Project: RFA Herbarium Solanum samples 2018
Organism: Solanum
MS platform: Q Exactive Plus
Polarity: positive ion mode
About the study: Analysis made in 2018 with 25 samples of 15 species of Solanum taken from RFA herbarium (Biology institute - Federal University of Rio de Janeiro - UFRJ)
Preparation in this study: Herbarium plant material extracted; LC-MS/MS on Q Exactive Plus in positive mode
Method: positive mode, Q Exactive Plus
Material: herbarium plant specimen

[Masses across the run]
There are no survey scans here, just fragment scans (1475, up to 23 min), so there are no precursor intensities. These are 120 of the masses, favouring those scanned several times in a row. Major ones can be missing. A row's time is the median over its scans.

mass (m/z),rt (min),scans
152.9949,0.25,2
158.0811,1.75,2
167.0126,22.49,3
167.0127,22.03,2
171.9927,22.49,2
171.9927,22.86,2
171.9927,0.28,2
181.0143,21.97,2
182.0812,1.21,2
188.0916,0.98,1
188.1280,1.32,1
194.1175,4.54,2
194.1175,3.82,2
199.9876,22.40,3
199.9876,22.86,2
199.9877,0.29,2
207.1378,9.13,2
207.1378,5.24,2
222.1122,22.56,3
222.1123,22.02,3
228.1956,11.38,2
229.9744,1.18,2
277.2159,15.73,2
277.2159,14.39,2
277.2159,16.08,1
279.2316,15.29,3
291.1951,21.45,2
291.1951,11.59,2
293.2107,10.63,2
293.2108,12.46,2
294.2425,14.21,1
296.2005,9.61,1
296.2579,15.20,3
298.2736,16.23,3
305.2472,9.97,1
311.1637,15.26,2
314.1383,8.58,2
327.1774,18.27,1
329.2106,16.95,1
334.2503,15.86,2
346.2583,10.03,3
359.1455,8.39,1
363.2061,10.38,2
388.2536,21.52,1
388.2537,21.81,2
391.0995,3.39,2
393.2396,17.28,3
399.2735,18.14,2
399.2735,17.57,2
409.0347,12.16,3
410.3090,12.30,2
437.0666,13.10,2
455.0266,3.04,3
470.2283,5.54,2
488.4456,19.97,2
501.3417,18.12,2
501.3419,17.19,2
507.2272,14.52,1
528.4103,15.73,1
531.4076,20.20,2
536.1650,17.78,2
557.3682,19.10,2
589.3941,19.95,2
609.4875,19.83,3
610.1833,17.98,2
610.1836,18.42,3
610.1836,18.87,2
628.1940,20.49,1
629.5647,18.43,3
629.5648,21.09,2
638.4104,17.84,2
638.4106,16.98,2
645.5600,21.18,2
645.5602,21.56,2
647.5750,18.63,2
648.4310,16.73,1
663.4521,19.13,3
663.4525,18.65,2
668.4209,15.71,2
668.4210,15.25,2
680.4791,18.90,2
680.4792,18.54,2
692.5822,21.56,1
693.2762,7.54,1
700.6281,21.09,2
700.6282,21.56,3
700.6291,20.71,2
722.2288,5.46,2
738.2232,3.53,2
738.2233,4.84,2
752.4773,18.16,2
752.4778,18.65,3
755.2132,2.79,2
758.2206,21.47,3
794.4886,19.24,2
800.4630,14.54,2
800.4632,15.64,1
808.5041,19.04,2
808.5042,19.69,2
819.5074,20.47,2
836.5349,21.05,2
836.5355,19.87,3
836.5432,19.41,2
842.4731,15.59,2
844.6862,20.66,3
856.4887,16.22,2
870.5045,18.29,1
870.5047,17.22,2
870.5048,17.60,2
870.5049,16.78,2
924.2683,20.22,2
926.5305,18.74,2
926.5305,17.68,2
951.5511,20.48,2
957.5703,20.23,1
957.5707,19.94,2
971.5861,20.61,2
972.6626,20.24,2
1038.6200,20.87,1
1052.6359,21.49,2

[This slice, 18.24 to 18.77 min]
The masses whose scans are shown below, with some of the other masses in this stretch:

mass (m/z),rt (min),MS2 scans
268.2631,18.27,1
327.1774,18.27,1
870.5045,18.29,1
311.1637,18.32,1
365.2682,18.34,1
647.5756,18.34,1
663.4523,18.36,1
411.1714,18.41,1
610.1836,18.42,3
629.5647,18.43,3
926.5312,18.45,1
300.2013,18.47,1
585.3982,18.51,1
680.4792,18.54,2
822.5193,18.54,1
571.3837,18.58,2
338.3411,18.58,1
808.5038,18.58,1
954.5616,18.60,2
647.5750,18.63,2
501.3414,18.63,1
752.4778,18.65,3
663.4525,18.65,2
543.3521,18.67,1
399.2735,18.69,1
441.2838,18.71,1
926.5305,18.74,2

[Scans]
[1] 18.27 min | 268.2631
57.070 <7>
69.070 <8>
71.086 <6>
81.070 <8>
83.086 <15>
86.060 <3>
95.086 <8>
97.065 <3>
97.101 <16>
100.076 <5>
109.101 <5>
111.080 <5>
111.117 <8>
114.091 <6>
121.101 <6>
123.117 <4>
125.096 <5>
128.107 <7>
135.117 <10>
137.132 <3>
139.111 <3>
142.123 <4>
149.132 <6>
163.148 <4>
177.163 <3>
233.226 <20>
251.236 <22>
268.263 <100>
Level 3: related to FA 18:1 amide, with -CH2 (-14.0157 Da). Formula C17H33NO, [M+H]+. Probably one CH2 fewer (demethylated form or lower homolog); the site is not known.
Assigned peaks:
  268.263 precursor
  251.236 C17H31O+ (NH3 lost)
  233.226 C17H29+ (H2O + NH3 lost)
  142.123 C8H16NO+
  139.111 C9H15O+
  137.132 C10H17+
  135.117 C10H15+
  128.107 C7H14NO+
  125.096 C8H13O+
  123.117 C9H15+
  121.101 C9H13+
  114.091 C6H12NO+
  111.117 C8H15+
  111.080 C7H11O+
  109.101 C8H13+
  100.076 C5H10NO+
  97.101 C7H13+
  97.065 C6H9O+
  95.086 C7H11+
  86.060 C4H8NO+
  83.086 C6H11+
  81.070 C6H9+
  71.086 C5H11+
  69.070 C5H9+
  57.070 C4H9+

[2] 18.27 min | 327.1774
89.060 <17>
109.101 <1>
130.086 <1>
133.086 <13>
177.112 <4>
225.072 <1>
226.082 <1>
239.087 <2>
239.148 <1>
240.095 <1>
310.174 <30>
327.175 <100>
Low-mass fragments fit 133.086 C6H13O3+, 89.060 C4H9O2+. Possible markers: 133.086 (polyethylene glycol unit), 89.060 (polyethylene glycol unit). No confident formula. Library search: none.

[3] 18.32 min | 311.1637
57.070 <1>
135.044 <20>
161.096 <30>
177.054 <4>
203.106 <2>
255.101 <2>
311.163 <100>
[M+H]+, C20H22O3, COc1ccc(C(=O)CC(=O)c2ccc(C(C)(C)C)cc2)cc1, Avobenzone [level 2].
Assigned peaks:
  311.163 precursor
  255.101 C16H15O3+ from *c1ccc(C(=O)CC(=O)c2ccc(OC)cc2)cc1
  203.106 C13H15O2+ from *C(=O)CC(=O)c1ccc(C(C)(C)C)cc1
  177.054 C10H9O3+ from *C(=O)CC(=O)c1ccc(OC)cc1
  161.096 C11H13O+ from *C(=O)c1ccc(C(C)(C)C)cc1
  135.044 C8H7O2+ methylenedioxybenzyl or methoxybenzoyl

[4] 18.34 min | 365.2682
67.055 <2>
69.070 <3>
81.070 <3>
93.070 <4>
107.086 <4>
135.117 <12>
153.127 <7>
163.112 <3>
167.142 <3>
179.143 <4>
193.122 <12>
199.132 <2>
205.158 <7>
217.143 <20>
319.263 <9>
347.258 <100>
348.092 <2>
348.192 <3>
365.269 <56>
Composition C22H37O4+; not identified further. (p = 1.00).
Assigned peaks:
  365.269 precursor
  347.258 C22H35O3+ (H2O lost)
  319.263 C21H35O2+ (CH2O2 lost)
  217.143 C11H21O4+
  205.158 C14H21O+
  193.122 C12H17O2+
  179.143 C12H19O+
  153.127 C10H17O+
  135.117 C10H15+
  107.086 C8H11+

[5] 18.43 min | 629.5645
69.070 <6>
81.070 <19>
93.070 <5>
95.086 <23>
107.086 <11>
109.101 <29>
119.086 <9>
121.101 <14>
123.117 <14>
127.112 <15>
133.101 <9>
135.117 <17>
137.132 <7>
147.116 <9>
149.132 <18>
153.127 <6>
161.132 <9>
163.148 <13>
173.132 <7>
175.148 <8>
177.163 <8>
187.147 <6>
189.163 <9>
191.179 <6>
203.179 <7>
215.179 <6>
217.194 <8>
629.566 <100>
Best formula C45H72O as [M+H]+; not identified further.
Assigned peaks:
  629.566 precursor
  217.194 C16H25+
  215.179 C16H23+
  203.179 C15H23+
  191.179 C14H23+
  189.163 C14H21+
  187.147 C14H19+
  177.163 C13H21+
  175.148 C13H19+
  173.132 C13H17+
  163.148 C12H19+
  161.132 C12H17+
  153.127 C10H17O+
  149.132 C11H17+
  147.116 C11H15+
  137.132 C10H17+
  135.117 C10H15+
  133.101 C10H13+
  127.112 C8H15O+
  123.117 C9H15+
  121.101 C9H13+
  119.086 C9H11+
  109.101 C8H13+
  107.086 C8H11+
  95.086 C7H11+
  93.070 C7H9+
  81.070 C6H9+
  69.070 C5H9+

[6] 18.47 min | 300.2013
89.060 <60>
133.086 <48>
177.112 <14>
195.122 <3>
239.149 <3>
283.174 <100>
Hexaethylene glycol, OCCOCCOCCOCCOCCOCCO; C12H26O7, [M+NH4]+. No standard was run. (p = 0.94). Likely class: Organooxygen compounds.
Candidates for C12H26O7 [M+NH4]+, with the chance of each:
  Hexaethylene glycol, OCCOCCOCCOCCOCCOCCO, p=0.94
  other, p=0.06
Assigned peaks:
  283.174 C12H27O7+ (NH3 lost)
  133.086 C6H13O3+ from *CCOCCOCCO
  89.060 C4H9O2+ from *CCOCCO

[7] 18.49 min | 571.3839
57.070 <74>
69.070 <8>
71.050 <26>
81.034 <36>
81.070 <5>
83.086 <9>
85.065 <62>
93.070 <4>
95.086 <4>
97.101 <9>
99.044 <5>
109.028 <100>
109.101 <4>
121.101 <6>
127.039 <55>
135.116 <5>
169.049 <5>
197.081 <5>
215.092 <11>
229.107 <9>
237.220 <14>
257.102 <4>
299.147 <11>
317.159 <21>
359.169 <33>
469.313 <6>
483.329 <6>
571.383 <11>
Best ion formula, uncertain: C31H55O9+. (p = 0.74).
Assigned peaks:
  571.383 precursor
  359.169 C17H27O8+
  317.159 C15H25O7+
  257.102 C12H17O6+
  237.220 C16H29O+
  229.107 C11H17O5+
  215.092 C10H15O5+
  197.081 C10H13O4+
  169.049 C8H9O4+
  127.039 C6H7O3+
  121.101 C9H13+
  109.101 C8H13+
  109.028 C6H5O2+
  99.044 C5H7O2+
  97.101 C7H13+
  85.065 C5H9O+
  83.086 C6H11+
  81.070 C6H9+
  81.034 C5H5O+
  71.050 C4H7O+
  69.070 C5H9+
  57.070 C4H9+

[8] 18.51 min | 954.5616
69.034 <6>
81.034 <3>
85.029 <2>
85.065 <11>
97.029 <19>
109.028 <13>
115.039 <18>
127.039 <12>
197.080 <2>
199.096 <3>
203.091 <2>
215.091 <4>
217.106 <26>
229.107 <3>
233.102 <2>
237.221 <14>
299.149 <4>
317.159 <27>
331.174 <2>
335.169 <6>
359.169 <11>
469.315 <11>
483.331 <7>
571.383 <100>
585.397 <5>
C46H84NO19+; most likely C46H80O19 as [M+NH4]+. No structure assigned. (p = 0.89).
Assigned peaks:
  585.397 C32H57O9+
  571.383 C31H55O9+
  483.331 C27H47O7+
  469.315 C26H45O7+
  359.169 C17H27O8+
  335.169 C15H27O8+
  317.159 C15H25O7+
  299.149 C15H23O6+
  237.221 C16H29O+
  217.106 C10H17O5+
  127.039 C6H7O3+
  115.039 C5H7O3+
  109.028 C6H5O2+
  97.029 C5H5O2+
  85.065 C5H9O+
  69.034 C4H5O+

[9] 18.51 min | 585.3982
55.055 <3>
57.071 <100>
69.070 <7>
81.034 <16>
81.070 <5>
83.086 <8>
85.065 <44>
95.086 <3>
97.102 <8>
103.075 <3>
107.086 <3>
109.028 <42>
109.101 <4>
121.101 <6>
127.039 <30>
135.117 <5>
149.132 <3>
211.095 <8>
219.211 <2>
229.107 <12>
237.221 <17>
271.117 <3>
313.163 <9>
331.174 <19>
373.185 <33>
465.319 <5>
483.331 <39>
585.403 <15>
Composition C32H57O9+; not identified further. (p = 0.96).
Assigned peaks:
  585.403 precursor
  483.331 C27H47O7+
  465.319 C27H45O6+
  373.185 C18H29O8+
  331.174 C16H27O7+
  313.163 C16H25O6+
  237.221 C16H29O+
  229.107 C11H17O5+
  135.117 C10H15+
  127.039 C6H7O3+
  121.101 C9H13+
  109.028 C6H5O2+
  97.102 C7H13+
  85.065 C5H9O+
  83.086 C6H11+
  81.070 C6H9+
  81.034 C5H5O+
  69.070 C5H9+
  57.071 C4H9+

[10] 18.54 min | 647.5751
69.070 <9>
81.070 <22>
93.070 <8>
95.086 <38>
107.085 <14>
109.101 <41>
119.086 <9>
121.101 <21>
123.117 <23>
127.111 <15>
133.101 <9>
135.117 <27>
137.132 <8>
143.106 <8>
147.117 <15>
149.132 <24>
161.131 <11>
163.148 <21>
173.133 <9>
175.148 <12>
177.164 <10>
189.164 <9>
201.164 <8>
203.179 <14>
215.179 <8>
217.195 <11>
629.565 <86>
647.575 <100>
Level 4: C45H75O2+.
Assigned peaks:
  647.575 precursor
  629.565 C45H73O+ (H2O lost)
  217.195 C16H25+
  215.179 C16H23+
  203.179 C15H23+
  201.164 C15H21+
  189.164 C14H21+
  177.164 C13H21+
  175.148 C13H19+
  173.133 C13H17+
  163.148 C12H19+
  149.132 C11H17+
  147.117 C11H15+
  143.106 C8H15O2+
  137.132 C10H17+
  135.117 C10H15+
  133.101 C10H13+
  127.111 C8H15O+
  123.117 C9H15+
  121.101 C9H13+
  119.086 C9H11+
  109.101 C8H13+
  107.085 C8H11+
  95.086 C7H11+
  93.070 C7H9+
  81.070 C6H9+
  69.070 C5H9+

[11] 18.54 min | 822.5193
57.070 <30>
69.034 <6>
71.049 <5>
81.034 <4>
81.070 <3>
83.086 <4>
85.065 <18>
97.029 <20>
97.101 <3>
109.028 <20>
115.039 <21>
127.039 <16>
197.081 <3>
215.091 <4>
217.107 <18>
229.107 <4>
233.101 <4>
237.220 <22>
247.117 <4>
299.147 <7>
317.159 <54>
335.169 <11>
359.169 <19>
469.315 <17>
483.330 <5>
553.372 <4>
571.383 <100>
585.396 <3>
C41H76NO15+; most likely C41H72O15 as [M+NH4]+. No structure assigned. (p = 0.96).
Assigned peaks:
  571.383 C31H55O9+
  553.372 C31H53O8+
  483.330 C27H47O7+
  469.315 C26H45O7+
  359.169 C17H27O8+
  317.159 C15H25O7+
  247.117 C11H19O6+
  237.220 C16H29O+
  233.101 C10H17O6+
  217.107 C10H17O5+
  215.091 C10H15O5+
  127.039 C6H7O3+
  115.039 C5H7O3+
  109.028 C6H5O2+
  97.029 C5H5O2+
  85.065 C5H9O+
  83.086 C6H11+
  71.049 C4H7O+
  69.034 C4H5O+
  57.070 C4H9+

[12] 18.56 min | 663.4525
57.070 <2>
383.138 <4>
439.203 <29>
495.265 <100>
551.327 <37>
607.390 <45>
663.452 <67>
Level 2: Tris(2,4-di-tert-butylphenyl)phosphate | C42H63O4P | [M+H]+ | CC(C)(C)c1ccc(OP(=O)(Oc2ccc(C(C)(C)C)cc2C(C)(C)C)Oc2ccc(C(C)(C)C)cc2C(C)(C)C)c(C(C)(C)C)c1.
Assigned peaks:
  663.452 precursor
  607.390 C38H56O4P+ (C4H8 lost)
  551.327 C34H48O4P+
  495.265 C30H40O4P+
  439.203 C26H32O4P+

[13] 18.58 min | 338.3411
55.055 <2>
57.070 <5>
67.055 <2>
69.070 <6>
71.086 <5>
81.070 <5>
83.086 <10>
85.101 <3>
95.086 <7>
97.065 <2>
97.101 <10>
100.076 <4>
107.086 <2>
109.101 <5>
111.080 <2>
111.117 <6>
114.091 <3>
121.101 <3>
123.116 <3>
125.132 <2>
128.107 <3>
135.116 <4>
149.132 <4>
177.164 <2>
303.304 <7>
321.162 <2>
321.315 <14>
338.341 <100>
C22H43NO, seen as [M+H]+: FA 22:1 amide.
Assigned peaks:
  338.341 precursor
  321.315 C22H41O+ (NH3 lost)
  303.304 C22H39+ (H2O + NH3 lost)
  177.164 C13H21+
  149.132 C11H17+
  135.116 C10H15+
  128.107 C7H14NO+
  125.132 C9H17+
  123.116 C9H15+
  121.101 C9H13+
  114.091 C6H12NO+
  111.117 C8H15+
  111.080 C7H11O+
  109.101 C8H13+
  107.086 C8H11+
  100.076 C5H10NO+
  97.101 C7H13+
  97.065 C6H9O+
  95.086 C7H11+
  85.101 C6H13+
  83.086 C6H11+
  81.070 C6H9+
  71.086 C5H11+
  69.070 C5H9+
  67.055 C5H7+
  57.070 C4H9+
  55.055 C4H7+

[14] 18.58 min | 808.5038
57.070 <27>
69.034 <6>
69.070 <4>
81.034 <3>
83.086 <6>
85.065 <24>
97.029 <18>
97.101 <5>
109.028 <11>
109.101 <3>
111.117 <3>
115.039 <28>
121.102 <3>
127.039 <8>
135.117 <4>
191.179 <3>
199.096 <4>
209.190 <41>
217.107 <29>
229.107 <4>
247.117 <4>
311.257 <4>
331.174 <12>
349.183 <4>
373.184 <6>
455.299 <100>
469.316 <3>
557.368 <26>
C40H74NO15+; most likely C40H70O15 as [M+NH4]+. No structure assigned. (p = 0.74).
Assigned peaks:
  557.368 C30H53O9+
  455.299 C25H43O7+
  331.174 C16H27O7+
  247.117 C11H19O6+
  217.107 C10H17O5+
  209.190 C14H25O+
  127.039 C6H7O3+
  115.039 C5H7O3+
  109.028 C6H5O2+
  97.101 C7H13+
  97.029 C5H5O2+
  85.065 C5H9O+
  83.086 C6H11+
  69.070 C5H9+
  69.034 C4H5O+
  57.070 C4H9+

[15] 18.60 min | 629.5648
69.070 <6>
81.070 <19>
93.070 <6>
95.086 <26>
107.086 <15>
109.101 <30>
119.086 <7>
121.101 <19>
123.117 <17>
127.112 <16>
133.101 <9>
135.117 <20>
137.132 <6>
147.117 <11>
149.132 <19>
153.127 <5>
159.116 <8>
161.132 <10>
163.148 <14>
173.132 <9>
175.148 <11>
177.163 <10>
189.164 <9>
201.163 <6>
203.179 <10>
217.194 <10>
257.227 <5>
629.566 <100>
Formula C45H72O ([M+H]+), rings plus double bonds: 10. No structure assigned.
Assigned peaks:
  629.566 precursor
  257.227 C19H29+
  217.194 C16H25+
  203.179 C15H23+
  201.163 C15H21+
  189.164 C14H21+
  177.163 C13H21+
  175.148 C13H19+
  173.132 C13H17+
  163.148 C12H19+
  161.132 C12H17+
  159.116 C12H15+
  153.127 C10H17O+
  149.132 C11H17+
  147.117 C11H15+
  137.132 C10H17+
  135.117 C10H15+
  133.101 C10H13+
  127.112 C8H15O+
  123.117 C9H15+
  121.101 C9H13+
  119.086 C9H11+
  109.101 C8H13+
  107.086 C8H11+
  95.086 C7H11+
  93.070 C7H9+
  81.070 C6H9+
  69.070 C5H9+

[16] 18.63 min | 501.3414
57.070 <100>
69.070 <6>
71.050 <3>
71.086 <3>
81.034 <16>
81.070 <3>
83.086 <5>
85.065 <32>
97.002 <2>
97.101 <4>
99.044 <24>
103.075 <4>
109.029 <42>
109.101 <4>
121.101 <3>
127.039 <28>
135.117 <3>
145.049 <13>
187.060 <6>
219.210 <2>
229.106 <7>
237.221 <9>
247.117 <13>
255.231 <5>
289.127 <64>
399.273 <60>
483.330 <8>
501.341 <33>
Composition C27H49O8+; not identified further. (p = 0.92). Likely class: Fatty Acyls.
Assigned peaks:
  501.341 precursor
  483.330 C27H47O7+ (H2O lost)
  399.273 C22H39O6+
  289.127 C13H21O7+
  255.231 C16H31O2+
  247.117 C11H19O6+
  237.221 C16H29O+
  229.106 C11H17O5+
  187.060 C8H11O5+
  145.049 C6H9O4+
  127.039 C6H7O3+
  109.029 C6H5O2+
  103.075 C5H11O2+
  99.044 C5H7O2+
  97.101 C7H13+
  85.065 C5H9O+
  83.086 C6H11+
  81.034 C5H5O+
  69.070 C5H9+
  57.070 C4H9+

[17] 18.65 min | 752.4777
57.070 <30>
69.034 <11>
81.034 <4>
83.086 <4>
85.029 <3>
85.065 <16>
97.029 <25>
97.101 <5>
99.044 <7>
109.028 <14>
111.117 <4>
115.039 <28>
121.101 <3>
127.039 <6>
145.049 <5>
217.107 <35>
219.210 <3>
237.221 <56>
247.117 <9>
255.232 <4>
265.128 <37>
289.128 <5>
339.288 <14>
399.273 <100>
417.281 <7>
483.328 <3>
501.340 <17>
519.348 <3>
Low-mass fragments fit 145.049 C6H9O4+, 127.039 C6H7O3+, 115.039 C5H7O3+, 109.028 C6H5O2+, 99.044 C5H7O2+, 97.101 C7H13+, 97.029 C5H5O2+, 85.065 C5H9O+, 69.034 C4H5O+. No confident formula. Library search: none.

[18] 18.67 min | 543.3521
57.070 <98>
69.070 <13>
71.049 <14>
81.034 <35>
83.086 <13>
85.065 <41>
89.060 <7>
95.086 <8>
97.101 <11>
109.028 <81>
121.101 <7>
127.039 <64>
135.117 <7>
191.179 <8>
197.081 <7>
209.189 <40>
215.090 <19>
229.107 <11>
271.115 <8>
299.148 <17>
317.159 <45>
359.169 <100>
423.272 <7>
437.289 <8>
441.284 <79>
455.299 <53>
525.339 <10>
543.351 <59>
Best ion formula, uncertain: C29H51O9+. (p = 0.53).
Assigned peaks:
  543.351 precursor
  455.299 C25H43O7+ (C4H8O2 lost)
  441.284 C24H41O7+
  437.289 C25H41O6+
  359.169 C17H27O8+
  317.159 C15H25O7+
  299.148 C15H23O6+
  229.107 C11H17O5+
  215.090 C10H15O5+
  209.189 C14H25O+
  197.081 C10H13O4+
  191.179 C14H23+
  135.117 C10H15+
  127.039 C6H7O3+
  121.101 C9H13+
  109.028 C6H5O2+
  97.101 C7H13+
  95.086 C7H11+
  89.060 C4H9O2+
  85.065 C5H9O+
  83.086 C6H11+
  81.034 C5H5O+
  71.049 C4H7O+
  69.070 C5H9+
  57.070 C4H9+

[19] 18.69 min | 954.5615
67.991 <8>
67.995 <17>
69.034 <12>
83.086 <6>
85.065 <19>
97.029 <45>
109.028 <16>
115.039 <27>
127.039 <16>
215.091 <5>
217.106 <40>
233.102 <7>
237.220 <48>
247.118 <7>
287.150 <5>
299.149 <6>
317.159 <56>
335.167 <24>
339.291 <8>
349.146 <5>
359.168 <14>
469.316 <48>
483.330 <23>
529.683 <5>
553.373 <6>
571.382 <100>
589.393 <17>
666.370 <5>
Composition C46H84NO19+; not identified further. (p = 0.92).
Assigned peaks:
  666.370 C31H56NO14+
  589.393 C31H57O10+
  571.382 C31H55O9+
  553.373 C31H53O8+
  483.330 C27H47O7+
  469.316 C26H45O7+
  335.167 C25H21N+•
  317.159 C15H25O7+
  299.149 C15H23O6+
  247.118 C11H19O6+
  237.220 C16H29O+
  233.102 C10H17O6+
  217.106 C10H17O5+
  215.091 C10H15O5+
  127.039 C6H7O3+
  115.039 C5H7O3+
  109.028 C6H5O2+
  97.029 C5H5O2+
  85.065 C5H9O+
  83.086 C6H11+
  69.034 C4H5O+

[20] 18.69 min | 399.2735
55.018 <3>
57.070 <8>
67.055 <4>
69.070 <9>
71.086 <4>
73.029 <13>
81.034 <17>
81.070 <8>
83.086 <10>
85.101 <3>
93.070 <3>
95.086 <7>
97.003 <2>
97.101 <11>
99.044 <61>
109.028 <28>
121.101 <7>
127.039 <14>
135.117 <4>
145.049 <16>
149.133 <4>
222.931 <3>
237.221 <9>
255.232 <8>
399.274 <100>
Best ion formula, uncertain: C22H39O6+. (p = 0.70).
Assigned peaks:
  399.274 precursor
  255.232 C16H31O2+
  237.221 C16H29O+
  149.133 C11H17+
  145.049 C6H9O4+
  135.117 C10H15+
  127.039 C6H7O3+
  121.101 C9H13+
  109.028 C6H5O2+
  99.044 C5H7O2+
  97.101 C7H13+
  95.086 C7H11+
  93.070 C7H9+
  85.101 C6H13+
  83.086 C6H11+
  81.070 C6H9+
  81.034 C5H5O+
  73.029 C3H5O2+
  71.086 C5H11+
  69.070 C5H9+
  67.055 C5H7+
  57.070 C4H9+
  55.018 C3H3O+

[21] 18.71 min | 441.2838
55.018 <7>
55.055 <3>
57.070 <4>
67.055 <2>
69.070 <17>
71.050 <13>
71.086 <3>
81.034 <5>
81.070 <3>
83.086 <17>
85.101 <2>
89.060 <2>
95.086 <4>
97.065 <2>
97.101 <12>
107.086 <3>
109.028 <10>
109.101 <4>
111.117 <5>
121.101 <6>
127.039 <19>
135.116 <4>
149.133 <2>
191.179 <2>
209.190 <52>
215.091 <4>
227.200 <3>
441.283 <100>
Low-mass fragments fit 135.116 C10H15+, 127.039 C6H7O3+, 121.101 C9H13+, 111.117 C8H15+, 109.101 C8H13+, 109.028 C6H5O2+, 107.086 C8H11+, 97.101 C7H13+, 95.086 C7H11+, 83.086 C6H11+, 81.070 C6H9+, 81.034 C5H5O+, 71.086 C5H11+. No confident formula. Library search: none.

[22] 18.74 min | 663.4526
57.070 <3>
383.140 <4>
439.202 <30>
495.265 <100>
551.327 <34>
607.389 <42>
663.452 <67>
Tris(2,4-di-tert-butylphenyl)phosphate, C42H63O4P, [M+H]+, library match (level 2). SMILES C(C)(C)(C)c1ccc(OP(=O)(Oc2ccc(C(C)(C)C)cc2C(C)(C)C)Oc2ccc(C(C)(C)C)cc2C(C)(C)C)c(C(C)(C)C)c1 Isomers are not excluded.
Assigned peaks:
  663.452 precursor
  607.389 C38H56O4P+ (C4H8 lost)
  551.327 C34H48O4P+
  495.265 C30H40O4P+
  439.202 C26H32O4P+
  383.140 C22H24O4P+

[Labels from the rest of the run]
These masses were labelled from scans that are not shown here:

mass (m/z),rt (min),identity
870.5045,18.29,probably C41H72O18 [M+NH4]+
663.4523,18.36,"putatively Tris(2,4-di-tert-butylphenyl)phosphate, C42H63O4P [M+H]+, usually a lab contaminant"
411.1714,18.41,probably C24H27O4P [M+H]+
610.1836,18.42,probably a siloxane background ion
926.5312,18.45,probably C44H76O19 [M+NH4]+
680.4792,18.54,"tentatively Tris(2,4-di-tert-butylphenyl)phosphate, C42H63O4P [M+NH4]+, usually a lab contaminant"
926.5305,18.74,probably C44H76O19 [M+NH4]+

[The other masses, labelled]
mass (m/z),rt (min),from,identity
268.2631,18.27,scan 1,probably C17H33NO [M+H]+
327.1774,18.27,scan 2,unassigned
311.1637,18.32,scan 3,"putatively Avobenzone, C20H22O3 [M+H]+"
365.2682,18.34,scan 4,C22H37O4+
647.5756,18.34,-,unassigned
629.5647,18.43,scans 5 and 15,probably C45H72O [M+H]+
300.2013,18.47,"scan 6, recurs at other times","Hexaethylene glycol, C12H26O7 [M+NH4]+, usually a lab contaminant (perhaps background, or a peak's tail)"
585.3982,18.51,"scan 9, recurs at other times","C32H57O9+ (perhaps background, or a peak's tail)"
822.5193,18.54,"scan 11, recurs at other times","probably C41H72O15 [M+NH4]+ (perhaps background, or a peak's tail)"
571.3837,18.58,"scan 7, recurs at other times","tentatively C31H55O9+ (perhaps background, or a peak's tail)"
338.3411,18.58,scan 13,"putatively FA 22:1 amide, C22H43NO [M+H]+, usually a lab contaminant"
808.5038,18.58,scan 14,probably C40H70O15 [M+NH4]+
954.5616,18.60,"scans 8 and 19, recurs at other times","probably C46H80O19 [M+NH4]+ (perhaps background, or a peak's tail)"
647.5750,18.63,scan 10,C45H75O2+
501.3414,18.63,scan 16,C27H49O8+
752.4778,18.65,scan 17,unassigned
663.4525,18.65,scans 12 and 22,"putatively Tris(2,4-di-tert-butylphenyl)phosphate, C42H63O4P [M+H]+, usually a lab contaminant"
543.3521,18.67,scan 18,tentatively C29H51O9+
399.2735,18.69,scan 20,tentatively C22H39O6+
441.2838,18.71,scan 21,unassigned